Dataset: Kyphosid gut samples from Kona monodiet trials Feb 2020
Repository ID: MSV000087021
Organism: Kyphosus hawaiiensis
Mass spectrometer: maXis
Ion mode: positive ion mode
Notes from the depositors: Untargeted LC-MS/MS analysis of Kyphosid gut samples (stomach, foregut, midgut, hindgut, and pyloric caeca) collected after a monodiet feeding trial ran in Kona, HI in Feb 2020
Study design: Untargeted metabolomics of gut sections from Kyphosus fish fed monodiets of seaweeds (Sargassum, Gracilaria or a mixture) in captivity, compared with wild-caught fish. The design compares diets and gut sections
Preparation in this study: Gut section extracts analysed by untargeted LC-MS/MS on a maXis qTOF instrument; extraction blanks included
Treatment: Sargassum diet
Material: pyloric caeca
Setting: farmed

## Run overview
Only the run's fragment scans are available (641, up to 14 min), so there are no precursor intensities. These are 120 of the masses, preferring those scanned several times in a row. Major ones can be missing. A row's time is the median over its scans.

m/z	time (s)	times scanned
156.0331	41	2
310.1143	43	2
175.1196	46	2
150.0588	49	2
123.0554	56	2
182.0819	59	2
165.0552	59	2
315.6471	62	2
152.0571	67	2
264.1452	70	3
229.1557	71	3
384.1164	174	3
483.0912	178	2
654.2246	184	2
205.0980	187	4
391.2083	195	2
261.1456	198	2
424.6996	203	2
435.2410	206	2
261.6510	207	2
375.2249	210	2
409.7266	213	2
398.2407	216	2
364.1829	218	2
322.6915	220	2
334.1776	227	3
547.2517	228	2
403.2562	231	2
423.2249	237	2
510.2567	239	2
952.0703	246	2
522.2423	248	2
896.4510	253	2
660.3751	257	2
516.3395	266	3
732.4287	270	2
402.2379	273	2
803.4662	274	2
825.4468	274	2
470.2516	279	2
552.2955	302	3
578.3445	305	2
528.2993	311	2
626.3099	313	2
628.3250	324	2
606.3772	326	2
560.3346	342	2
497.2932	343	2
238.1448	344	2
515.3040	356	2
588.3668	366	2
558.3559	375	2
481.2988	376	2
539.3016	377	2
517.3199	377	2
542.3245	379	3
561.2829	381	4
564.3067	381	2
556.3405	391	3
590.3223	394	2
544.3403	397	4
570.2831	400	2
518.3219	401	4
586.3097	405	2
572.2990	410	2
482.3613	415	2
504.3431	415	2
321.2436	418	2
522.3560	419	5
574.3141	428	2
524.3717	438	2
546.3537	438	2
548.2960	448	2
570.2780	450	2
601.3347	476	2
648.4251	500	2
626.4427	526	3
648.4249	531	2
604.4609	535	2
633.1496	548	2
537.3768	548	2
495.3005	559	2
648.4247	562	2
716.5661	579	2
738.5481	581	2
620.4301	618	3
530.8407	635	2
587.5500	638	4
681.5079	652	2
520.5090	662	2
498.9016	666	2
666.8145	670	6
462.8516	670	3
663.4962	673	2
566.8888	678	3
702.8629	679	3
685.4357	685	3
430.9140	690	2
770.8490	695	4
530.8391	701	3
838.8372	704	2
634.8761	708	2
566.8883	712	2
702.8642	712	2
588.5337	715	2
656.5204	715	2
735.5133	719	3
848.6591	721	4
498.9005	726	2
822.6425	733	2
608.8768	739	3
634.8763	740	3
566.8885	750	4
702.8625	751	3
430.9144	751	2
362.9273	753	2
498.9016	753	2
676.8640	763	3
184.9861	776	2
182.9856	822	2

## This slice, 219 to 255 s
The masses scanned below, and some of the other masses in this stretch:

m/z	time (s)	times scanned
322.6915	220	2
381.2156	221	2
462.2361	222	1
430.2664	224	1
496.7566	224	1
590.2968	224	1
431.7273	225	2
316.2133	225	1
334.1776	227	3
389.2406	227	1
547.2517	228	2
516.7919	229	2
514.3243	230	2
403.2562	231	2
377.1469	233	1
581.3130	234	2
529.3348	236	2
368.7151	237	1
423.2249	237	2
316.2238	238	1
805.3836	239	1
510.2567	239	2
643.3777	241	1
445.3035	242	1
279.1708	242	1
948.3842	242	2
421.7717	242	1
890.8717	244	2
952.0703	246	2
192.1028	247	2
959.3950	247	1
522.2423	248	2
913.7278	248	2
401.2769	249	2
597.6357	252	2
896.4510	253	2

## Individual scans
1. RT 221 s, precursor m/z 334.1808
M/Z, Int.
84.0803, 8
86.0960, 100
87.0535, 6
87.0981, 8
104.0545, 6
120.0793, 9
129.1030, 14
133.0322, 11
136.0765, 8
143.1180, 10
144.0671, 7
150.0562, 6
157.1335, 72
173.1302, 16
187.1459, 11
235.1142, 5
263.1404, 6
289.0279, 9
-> Likely formula C14H27N3O4S ([M+H]+, ion C14H28N3O4S+). (p = 0.92).
Assigned peaks:
84.0803 C5H10N+
86.0960 C5H12N+
129.1030 C6H13N2O+
133.0322 C5H9O2S+
136.0765 C8H10NO+
143.1180 C7H15N2O+
157.1335 C8H17N2O+

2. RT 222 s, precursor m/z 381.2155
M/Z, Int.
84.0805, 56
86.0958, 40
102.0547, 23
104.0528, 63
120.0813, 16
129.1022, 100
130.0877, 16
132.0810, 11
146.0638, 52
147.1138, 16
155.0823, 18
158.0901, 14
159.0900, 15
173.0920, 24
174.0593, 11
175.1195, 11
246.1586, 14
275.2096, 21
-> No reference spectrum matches. No formula scored well. Small ions: 132.0810 C9H10N+, 120.0813 C8H10N+, 102.0547 C4H8NO2+, 86.0958 C5H12N+, 84.0805 C5H10N+. Often a marker: 120.0813 (phenylalanine immonium), 86.0958 (leucine or isoleucine immonium), 84.0805 (lysine or pipecolate immonium); isomers are possible.

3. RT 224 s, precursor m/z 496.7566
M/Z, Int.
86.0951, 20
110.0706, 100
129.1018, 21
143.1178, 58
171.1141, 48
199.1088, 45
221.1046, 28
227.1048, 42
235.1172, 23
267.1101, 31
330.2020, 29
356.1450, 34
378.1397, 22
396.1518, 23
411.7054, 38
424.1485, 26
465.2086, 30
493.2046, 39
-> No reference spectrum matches. No formula scored well.

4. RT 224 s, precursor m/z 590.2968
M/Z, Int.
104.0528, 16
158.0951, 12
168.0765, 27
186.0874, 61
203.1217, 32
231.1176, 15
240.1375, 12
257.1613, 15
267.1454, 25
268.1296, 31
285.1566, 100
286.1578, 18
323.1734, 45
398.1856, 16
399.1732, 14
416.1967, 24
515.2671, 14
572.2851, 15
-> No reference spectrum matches. No formula scored well. Losses from the precursor: H2O to 572.2851.

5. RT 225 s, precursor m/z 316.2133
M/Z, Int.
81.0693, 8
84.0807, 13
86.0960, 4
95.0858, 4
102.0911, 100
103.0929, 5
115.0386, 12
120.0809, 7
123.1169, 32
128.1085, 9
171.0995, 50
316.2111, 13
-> Best ion formula, uncertain: C16H30NO5+. (p = 0.60).
Assigned peaks:
81.0693 C6H9+
84.0807 C5H10N+
86.0960 C5H12N+
95.0858 C7H11+
102.0911 C5H12NO+
115.0386 C5H7O3+
120.0809 C8H10N+
123.1169 C9H15+
316.2111 C16H30NO5+ (precursor)
Ranked candidates for C16H29NO5 [M+H]+:
COC(=O)CCC(=O)OCCN1C(C)(C)CC(O)CC1(C)C: 0.24
something else: 0.76

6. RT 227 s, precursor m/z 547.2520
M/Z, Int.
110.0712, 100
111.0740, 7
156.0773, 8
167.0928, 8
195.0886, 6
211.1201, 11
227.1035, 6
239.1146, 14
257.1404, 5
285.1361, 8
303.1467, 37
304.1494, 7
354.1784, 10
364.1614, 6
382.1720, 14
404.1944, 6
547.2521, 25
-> Likely formula C25H34N6O8 ([M+H]+, ion C25H35N6O8+). (p = 0.99). Class: Polypeptides.
Assigned peaks:
110.0712 C5H8N3+
156.0773 C6H10N3O2+
167.0928 C7H11N4O+
195.0886 C8H11N4O2+
239.1146 C10H15N4O3+
257.1404 C14H17N4O+
354.1784 C15H24N5O5+
364.1614 C16H22N5O5+
382.1720 C16H24N5O6+
547.2521 C25H35N6O8+ (precursor)

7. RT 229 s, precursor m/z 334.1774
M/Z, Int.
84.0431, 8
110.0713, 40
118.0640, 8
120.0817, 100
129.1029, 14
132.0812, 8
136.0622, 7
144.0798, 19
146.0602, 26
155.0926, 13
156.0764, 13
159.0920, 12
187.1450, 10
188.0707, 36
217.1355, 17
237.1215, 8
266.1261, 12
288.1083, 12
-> [M+H]+ of C17H23N3O4; a weak lead is Pro-Phe-Ala, CC(NC(=O)C(Cc1ccccc1)NC(=O)C1CCCN1)C(=O)O or something close to it. A better scan would help confirm this. (p = 0.50).
Assigned peaks:
110.0713 C5H8N3+
118.0640 C8H8N+
120.0817 C8H10N+
129.1029 C6H13N2O+
132.0812 C9H10N+
144.0798 C10H10N+
146.0602 C9H8NO+
156.0764 C6H10N3O2+
159.0920 C10H11N2+
187.1450 C9H19N2O2+
188.0707 C11H10NO2+
266.1261 C13H18N2O4+•
Ranked candidates for C17H23N3O4 [M+H]+:
Pro-Phe-Ala, CC(NC(=O)C(Cc1ccccc1)NC(=O)C1CCCN1)C(=O)O: 0.35
something else: 0.65

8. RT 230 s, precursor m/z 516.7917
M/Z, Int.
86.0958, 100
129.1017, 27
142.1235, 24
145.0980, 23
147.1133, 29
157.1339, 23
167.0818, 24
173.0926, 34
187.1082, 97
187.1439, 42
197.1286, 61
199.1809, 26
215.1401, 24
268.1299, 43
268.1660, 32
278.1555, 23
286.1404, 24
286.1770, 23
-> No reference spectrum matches. No formula scored well. Small ions: 142.1235 C8H16NO+, 86.0958 C5H12N+. Often a marker: 86.0958 (leucine or isoleucine immonium); isomers are possible.

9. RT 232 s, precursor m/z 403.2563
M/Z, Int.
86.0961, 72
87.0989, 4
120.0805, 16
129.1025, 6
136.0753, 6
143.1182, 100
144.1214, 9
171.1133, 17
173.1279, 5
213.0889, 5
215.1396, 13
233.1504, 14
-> Likely formula C18H34N4O6 ([M+H]+, ion C18H35N4O6+). (p = 0.98).
Assigned peaks:
86.0961 C5H12N+
120.0805 C8H10N+
129.1025 C6H13N2O+
136.0753 C8H10NO+
143.1182 C7H15N2O+
171.1133 C8H15N2O2+
173.1279 C8H17N2O2+
215.1396 C10H19N2O3+
233.1504 C10H21N2O4+

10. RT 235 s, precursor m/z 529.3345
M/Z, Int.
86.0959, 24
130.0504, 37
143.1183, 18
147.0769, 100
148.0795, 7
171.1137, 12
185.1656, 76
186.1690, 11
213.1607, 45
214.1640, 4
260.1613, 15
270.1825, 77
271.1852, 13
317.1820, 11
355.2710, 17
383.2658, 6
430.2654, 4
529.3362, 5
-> Likely formula C24H44N6O7 ([M+H]+, ion C24H45N6O7+). (p = 0.89). Class: Polypeptides.
Assigned peaks:
86.0959 C5H12N+
130.0504 C5H8NO3+
143.1183 C7H15N2O+
147.0769 C5H11N2O3+
171.1137 C8H15N2O2+
185.1656 C10H21N2O+
213.1607 C11H21N2O2+
260.1613 C11H22N3O4+
270.1825 C13H24N3O3+
317.1820 C13H25N4O5+
355.2710 C18H35N4O3+
383.2658 C19H35N4O4+
430.2654 C19H36N5O6+ loss of C5H9NO
529.3362 C24H45N6O7+ (precursor)

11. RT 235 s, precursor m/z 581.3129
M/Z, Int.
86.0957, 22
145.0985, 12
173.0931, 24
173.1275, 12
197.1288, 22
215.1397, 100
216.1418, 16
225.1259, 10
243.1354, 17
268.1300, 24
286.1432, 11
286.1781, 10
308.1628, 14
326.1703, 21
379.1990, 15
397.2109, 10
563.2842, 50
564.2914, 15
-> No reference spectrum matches. No formula scored well. Small ions: 86.0957 C5H12N+.

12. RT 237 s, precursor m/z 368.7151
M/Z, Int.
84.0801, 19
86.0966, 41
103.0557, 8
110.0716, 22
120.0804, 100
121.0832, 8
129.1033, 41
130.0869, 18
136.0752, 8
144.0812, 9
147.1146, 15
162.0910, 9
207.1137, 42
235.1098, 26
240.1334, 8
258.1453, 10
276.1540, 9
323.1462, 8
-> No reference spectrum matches. No formula scored well. Small ions: 144.0812 C10H10N+, 130.0869 C6H12NO2+, 129.1033 C6H13N2O+, 120.0804 C8H10N+, 86.0966 C5H12N+, 84.0801 C5H10N+. Often a marker: 120.0804 (phenylalanine immonium), 86.0966 (leucine or isoleucine immonium), 84.0801 (lysine or pipecolate immonium); isomers are possible.

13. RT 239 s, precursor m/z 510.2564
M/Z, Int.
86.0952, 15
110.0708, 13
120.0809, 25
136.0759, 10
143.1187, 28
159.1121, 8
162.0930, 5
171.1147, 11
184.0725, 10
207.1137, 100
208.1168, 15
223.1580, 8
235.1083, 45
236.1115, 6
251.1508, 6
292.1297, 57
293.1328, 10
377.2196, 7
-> [M+H]+ of C23H35N5O8; a weak lead is CC(C)CC(NC(=O)C(CO)NC(=O)CNC(=O)C(Cc1ccccc1)NC(=O)C(N)CO)C(=O)O or something close to it. (p = 0.52). Class: Polypeptides.
Assigned peaks:
110.0708 C5H8N3+
120.0809 C8H10N+
136.0759 C8H10NO+
143.1187 C7H15N2O+
159.1121 C7H15N2O2+
207.1137 C11H15N2O2+
235.1083 C12H15N2O3+
292.1297 C14H18N3O4+

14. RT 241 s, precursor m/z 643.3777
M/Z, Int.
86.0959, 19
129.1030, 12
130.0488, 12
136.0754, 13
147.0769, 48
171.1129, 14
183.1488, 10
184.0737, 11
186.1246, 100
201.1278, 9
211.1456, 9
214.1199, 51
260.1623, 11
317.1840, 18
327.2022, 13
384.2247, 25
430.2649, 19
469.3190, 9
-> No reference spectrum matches. No formula scored well. Small ions: 129.1030 C6H13N2O+, 86.0959 C5H12N+.

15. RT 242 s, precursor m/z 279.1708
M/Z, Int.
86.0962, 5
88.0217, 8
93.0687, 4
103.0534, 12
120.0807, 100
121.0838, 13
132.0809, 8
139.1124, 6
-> [M+H]+ of C15H22N2O3; a weak lead is 2-[[(2S)-2-amino-3-phenylpropanoyl]amino]hexanoic acid, CCCCC(NC(=O)C(N)Cc1ccccc1)C(=O)O or something close to it. (p = 0.52). Class: Carboxylic acids and derivatives.
Assigned peaks:
86.0962 C5H12N+
103.0534 C8H7+
120.0807 C8H10N+
132.0809 C9H10N+
139.1124 C9H15O+

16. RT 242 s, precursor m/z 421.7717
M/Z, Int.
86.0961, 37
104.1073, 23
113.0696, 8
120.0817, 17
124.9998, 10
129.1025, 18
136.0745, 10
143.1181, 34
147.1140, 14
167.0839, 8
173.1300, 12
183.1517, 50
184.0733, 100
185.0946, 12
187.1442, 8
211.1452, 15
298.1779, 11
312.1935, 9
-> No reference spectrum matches. No formula scored well. Small ions: 120.0817 C8H10N+, 104.1073 C5H14NO+, 86.0961 C5H12N+. Often a marker: 120.0817 (phenylalanine immonium), 104.1073 (choline); isomers are possible.

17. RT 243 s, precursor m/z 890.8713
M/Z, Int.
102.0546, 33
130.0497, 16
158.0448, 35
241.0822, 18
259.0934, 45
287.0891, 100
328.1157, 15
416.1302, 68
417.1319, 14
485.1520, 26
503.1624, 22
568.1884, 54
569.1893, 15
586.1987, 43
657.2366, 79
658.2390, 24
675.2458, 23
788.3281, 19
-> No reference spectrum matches. No formula scored well. Small ions: 130.0497 C5H8NO3+, 102.0546 C4H8NO2+.

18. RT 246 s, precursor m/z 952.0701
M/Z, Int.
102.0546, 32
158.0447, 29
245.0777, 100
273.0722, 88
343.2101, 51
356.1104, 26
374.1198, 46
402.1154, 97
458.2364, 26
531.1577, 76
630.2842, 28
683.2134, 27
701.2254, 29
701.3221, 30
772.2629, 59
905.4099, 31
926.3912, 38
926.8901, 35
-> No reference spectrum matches. No formula scored well. Small ions: 102.0546 C4H8NO2+.

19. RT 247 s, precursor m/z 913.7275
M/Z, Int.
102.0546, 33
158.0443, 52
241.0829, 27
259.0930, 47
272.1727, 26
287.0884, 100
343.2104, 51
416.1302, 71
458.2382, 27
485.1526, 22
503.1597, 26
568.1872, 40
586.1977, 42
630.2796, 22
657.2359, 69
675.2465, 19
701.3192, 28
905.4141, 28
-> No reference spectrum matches. No formula scored well. Small ions: 102.0546 C4H8NO2+.

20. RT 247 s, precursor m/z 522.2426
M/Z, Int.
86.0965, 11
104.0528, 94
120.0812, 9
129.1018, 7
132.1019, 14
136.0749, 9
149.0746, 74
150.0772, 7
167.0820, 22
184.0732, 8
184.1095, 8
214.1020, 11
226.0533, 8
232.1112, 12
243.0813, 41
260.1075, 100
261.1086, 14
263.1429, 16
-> Likely formula C21H39N5O6S2 ([M+H]+, ion C21H40N5O6S2+). (p = 0.98).
Assigned peaks:
86.0965 C5H12N+
104.0528 C4H10NS+
120.0812 C8H10N+
129.1018 C6H13N2O+
132.1019 C6H14NO2+
136.0749 C8H10NO+
149.0746 C5H13N2OS+
167.0820 C8H11N2O2+
226.0533 C10H12NO3S+
Ranked candidates for C21H39N5O6S2 [M+H]+:
CSCCC(N)C(=O)NC(CCC(N)=O)C(=O)NC(CCSC)C(=O)NC(CC(C)C)C(=O)O (in silico): 0.08
CCC(C)C(NC(=O)C(CCSC)NC(=O)C(CCC(N)=O)NC(=O)C(N)CCSC)C(=O)O (in silico): 0.05
something else: 0.87

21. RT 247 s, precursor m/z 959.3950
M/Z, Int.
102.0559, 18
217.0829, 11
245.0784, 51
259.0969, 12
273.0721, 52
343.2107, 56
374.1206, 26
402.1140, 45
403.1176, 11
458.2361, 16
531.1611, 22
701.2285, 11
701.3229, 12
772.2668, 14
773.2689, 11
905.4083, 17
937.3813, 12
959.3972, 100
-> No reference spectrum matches. No formula scored well. Small ions: 102.0559 C4H8NO2+.

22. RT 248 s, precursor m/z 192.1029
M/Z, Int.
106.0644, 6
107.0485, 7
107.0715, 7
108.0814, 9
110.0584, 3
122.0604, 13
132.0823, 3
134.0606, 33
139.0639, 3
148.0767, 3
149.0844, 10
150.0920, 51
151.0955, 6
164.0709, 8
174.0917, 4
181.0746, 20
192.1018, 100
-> Composition C11H14NO2+; not identified further. (p = 1.00). Class: Pyridines and derivatives.
Assigned peaks:
106.0644 C7H8N+ loss of C4H6O2
107.0485 C7H7O+ loss of C4H7NO
108.0814 C7H10N+ loss of C4H4O2
122.0604 C7H8NO+ loss of C4H6O
134.0606 C8H8NO+ loss of C3H6O
148.0767 C9H10NO+ loss of C2H4O
149.0844 C9H11NO+•
150.0920 C9H12NO+ loss of C2H2O
164.0709 C9H10NO2+ loss of C2H4
174.0917 C11H12NO+ loss of H2O
192.1018 C11H14NO2+ (precursor)

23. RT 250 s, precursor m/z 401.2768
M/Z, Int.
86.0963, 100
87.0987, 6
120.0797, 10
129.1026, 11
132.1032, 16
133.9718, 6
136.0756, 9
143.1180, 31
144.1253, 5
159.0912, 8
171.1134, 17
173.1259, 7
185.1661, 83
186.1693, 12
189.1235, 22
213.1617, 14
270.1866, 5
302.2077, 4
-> Likely formula C19H36N4O5 ([M+H]+, ion C19H37N4O5+). (p = 0.94). Class: Polypeptides.
Assigned peaks:
86.0963 C5H12N+
129.1026 C6H13N2O+
136.0756 C8H10NO+
143.1180 C7H15N2O+
159.0912 C10H11N2+
171.1134 C8H15N2O2+
185.1661 C10H21N2O+
189.1235 C8H17N2O3+
270.1866 C18H24NO+
302.2077 C14H28N3O4+ loss of C5H9NO

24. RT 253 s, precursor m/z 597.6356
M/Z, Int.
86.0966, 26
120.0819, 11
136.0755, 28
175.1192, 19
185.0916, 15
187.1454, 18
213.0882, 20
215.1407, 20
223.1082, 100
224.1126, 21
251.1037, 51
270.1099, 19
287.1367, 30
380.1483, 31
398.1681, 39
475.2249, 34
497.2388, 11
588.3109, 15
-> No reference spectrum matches. No formula scored well. Small ions: 120.0819 C8H10N+, 86.0966 C5H12N+.

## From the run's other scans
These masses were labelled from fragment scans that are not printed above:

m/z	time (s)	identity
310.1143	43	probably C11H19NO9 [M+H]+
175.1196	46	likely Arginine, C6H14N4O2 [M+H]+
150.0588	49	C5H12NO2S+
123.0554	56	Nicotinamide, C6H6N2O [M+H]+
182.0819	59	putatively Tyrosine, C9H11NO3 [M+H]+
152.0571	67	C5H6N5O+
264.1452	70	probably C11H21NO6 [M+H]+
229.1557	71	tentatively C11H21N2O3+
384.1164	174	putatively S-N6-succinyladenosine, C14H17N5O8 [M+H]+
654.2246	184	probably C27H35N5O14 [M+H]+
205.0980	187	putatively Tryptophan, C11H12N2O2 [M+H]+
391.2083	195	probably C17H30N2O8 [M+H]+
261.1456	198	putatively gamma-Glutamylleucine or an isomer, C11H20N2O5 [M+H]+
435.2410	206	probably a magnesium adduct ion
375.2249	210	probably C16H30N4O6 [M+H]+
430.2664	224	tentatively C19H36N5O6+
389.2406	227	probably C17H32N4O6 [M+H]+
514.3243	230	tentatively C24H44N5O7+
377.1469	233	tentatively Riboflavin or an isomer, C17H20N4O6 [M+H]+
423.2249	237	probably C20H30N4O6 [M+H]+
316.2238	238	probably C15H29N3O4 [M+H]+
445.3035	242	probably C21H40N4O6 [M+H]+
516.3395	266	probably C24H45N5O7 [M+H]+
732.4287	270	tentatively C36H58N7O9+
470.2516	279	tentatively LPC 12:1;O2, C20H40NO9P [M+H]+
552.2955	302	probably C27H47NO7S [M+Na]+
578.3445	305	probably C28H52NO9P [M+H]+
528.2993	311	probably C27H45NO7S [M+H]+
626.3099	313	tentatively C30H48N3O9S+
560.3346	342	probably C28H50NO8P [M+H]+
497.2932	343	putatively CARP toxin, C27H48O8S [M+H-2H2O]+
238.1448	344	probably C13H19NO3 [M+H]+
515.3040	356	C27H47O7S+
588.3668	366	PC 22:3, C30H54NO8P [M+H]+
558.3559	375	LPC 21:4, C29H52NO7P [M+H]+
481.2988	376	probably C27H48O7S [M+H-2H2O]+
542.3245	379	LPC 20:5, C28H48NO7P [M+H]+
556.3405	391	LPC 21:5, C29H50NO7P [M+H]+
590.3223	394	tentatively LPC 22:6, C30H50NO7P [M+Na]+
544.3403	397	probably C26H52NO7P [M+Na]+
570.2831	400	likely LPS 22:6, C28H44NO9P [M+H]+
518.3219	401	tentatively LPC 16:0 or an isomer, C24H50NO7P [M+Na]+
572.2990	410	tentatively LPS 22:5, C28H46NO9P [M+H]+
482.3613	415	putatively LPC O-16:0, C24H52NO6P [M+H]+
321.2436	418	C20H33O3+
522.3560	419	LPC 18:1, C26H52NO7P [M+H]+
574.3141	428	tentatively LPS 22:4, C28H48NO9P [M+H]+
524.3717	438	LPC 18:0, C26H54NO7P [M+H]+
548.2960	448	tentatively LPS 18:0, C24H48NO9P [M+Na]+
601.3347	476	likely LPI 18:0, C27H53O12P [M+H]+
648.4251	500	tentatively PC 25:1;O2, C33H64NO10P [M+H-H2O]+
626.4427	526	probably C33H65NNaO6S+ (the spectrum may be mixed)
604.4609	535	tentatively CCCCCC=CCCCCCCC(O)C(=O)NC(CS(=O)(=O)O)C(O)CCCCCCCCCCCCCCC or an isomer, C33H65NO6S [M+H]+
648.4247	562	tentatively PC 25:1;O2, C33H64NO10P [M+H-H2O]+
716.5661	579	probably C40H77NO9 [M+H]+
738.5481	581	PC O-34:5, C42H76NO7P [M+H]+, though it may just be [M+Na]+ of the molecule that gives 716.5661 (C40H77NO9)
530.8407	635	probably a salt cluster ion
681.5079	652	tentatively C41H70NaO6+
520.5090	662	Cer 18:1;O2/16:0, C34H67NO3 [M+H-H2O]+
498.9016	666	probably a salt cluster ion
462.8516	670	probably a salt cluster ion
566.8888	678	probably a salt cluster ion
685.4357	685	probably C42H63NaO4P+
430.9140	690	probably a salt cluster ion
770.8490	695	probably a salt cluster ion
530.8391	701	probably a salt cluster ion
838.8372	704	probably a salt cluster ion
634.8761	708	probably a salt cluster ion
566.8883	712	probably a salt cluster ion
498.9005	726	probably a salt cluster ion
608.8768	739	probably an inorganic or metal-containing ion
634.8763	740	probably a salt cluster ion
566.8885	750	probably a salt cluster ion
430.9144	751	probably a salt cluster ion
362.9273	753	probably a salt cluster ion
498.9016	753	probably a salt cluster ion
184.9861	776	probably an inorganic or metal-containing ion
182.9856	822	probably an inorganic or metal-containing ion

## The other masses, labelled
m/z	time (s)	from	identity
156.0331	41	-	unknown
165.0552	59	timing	probably [M+H-NH3]+ of the molecule that gives 182.0819 (putatively Tyrosine)
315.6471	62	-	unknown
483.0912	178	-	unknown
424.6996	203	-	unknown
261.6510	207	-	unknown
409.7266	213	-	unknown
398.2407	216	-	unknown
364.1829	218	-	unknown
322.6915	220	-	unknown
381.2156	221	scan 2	unknown
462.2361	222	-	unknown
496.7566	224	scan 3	unknown
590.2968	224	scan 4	unknown
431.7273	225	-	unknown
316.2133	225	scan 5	tentatively C16H30NO5+
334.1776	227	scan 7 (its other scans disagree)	tentatively Pro-Phe-Ala or an isomer, C17H23N3O4 [M+H]+
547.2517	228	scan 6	probably C25H34N6O8 [M+H]+
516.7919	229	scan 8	unknown
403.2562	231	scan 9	probably C18H34N4O6 [M+H]+
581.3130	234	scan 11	unknown
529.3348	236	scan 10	probably C24H44N6O7 [M+H]+
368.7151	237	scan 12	unknown
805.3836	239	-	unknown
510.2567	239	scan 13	tentatively CC(C)CC(NC(=O)C(CO)NC(=O)CNC(=O)C(Cc1ccccc1)NC(=O)C(N)CO)C(=O)O or an isomer, C23H35N5O8 [M+H]+
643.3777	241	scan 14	unknown
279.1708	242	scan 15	tentatively 2-[[(2S)-2-amino-3-phenylpropanoyl]amino]hexanoic acid or an isomer, C15H22N2O3 [M+H]+
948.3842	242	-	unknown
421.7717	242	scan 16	unknown
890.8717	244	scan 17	unknown
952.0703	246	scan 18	unknown
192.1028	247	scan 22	C11H14NO2+
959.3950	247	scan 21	unknown
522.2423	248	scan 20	probably C21H39N5O6S2 [M+H]+
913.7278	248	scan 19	unknown
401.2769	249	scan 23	probably C19H36N4O5 [M+H]+
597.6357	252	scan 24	unknown
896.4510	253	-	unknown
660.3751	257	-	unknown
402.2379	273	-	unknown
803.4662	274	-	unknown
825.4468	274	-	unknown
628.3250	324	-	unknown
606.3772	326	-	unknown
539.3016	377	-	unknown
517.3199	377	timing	probably [M+H]+ of the molecule that gives 481.2988 (C27H48O7S)
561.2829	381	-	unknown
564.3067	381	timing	probably [M+Na]+ of the molecule that gives 542.3245 (LPC 20:5)
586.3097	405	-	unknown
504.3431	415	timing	probably [M+Na]+ of the molecule that gives 482.3613 (putatively LPC O-16:0)
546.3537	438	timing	probably [M+Na]+ of the molecule that gives 524.3717 (LPC 18:0)
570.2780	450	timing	probably [M+2Na-H]+ of the molecule that gives 548.2960 (tentatively LPS 18:0)
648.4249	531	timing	probably [M+2Na-H]+ of the molecule that gives 604.4609 (C33H65NO6S)
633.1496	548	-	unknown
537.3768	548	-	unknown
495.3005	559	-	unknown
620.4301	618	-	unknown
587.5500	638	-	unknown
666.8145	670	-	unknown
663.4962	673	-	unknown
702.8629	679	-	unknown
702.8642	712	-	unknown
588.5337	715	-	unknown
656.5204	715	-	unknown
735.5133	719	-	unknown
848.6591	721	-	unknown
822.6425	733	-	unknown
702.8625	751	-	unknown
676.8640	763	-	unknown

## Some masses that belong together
- At 59 s, 2 masses probably come from one molecule, putatively Tyrosine (C9H11NO3): 182.0819 [M+H]+ and 165.0552 [M+H-NH3]+.
- At 376 s, 2 masses probably come from one molecule, C27H48O7S: 481.2988 [M+H-2H2O]+ and 517.3199 [M+H]+.
- At 379 s, 2 masses probably come from one molecule, LPC 20:5 (C28H48NO7P): 542.3245 [M+H]+ and 564.3067 [M+Na]+.
- At 415 s, 2 masses probably come from one molecule, putatively LPC O-16:0 (C24H52NO6P): 482.3613 [M+H]+ and 504.3431 [M+Na]+.
- At 438 s, 2 masses probably come from one molecule, LPC 18:0 (C26H54NO7P): 524.3717 [M+H]+ and 546.3537 [M+Na]+.
- At 448 s, 2 masses probably come from one molecule, tentatively LPS 18:0 (C24H48NO9P): 548.2960 [M+Na]+ and 570.2780 [M+2Na-H]+.
- At 535 s, 2 masses probably come from one molecule, tentatively CCCCCC=CCCCCCCC(O)C(=O)NC(CS(=O)(=O)O)C(O)CCCCCCCCCCCCCCC or an isomer (C33H65NO6S): 604.4609 [M+H]+ and 648.4249 [M+2Na-H]+.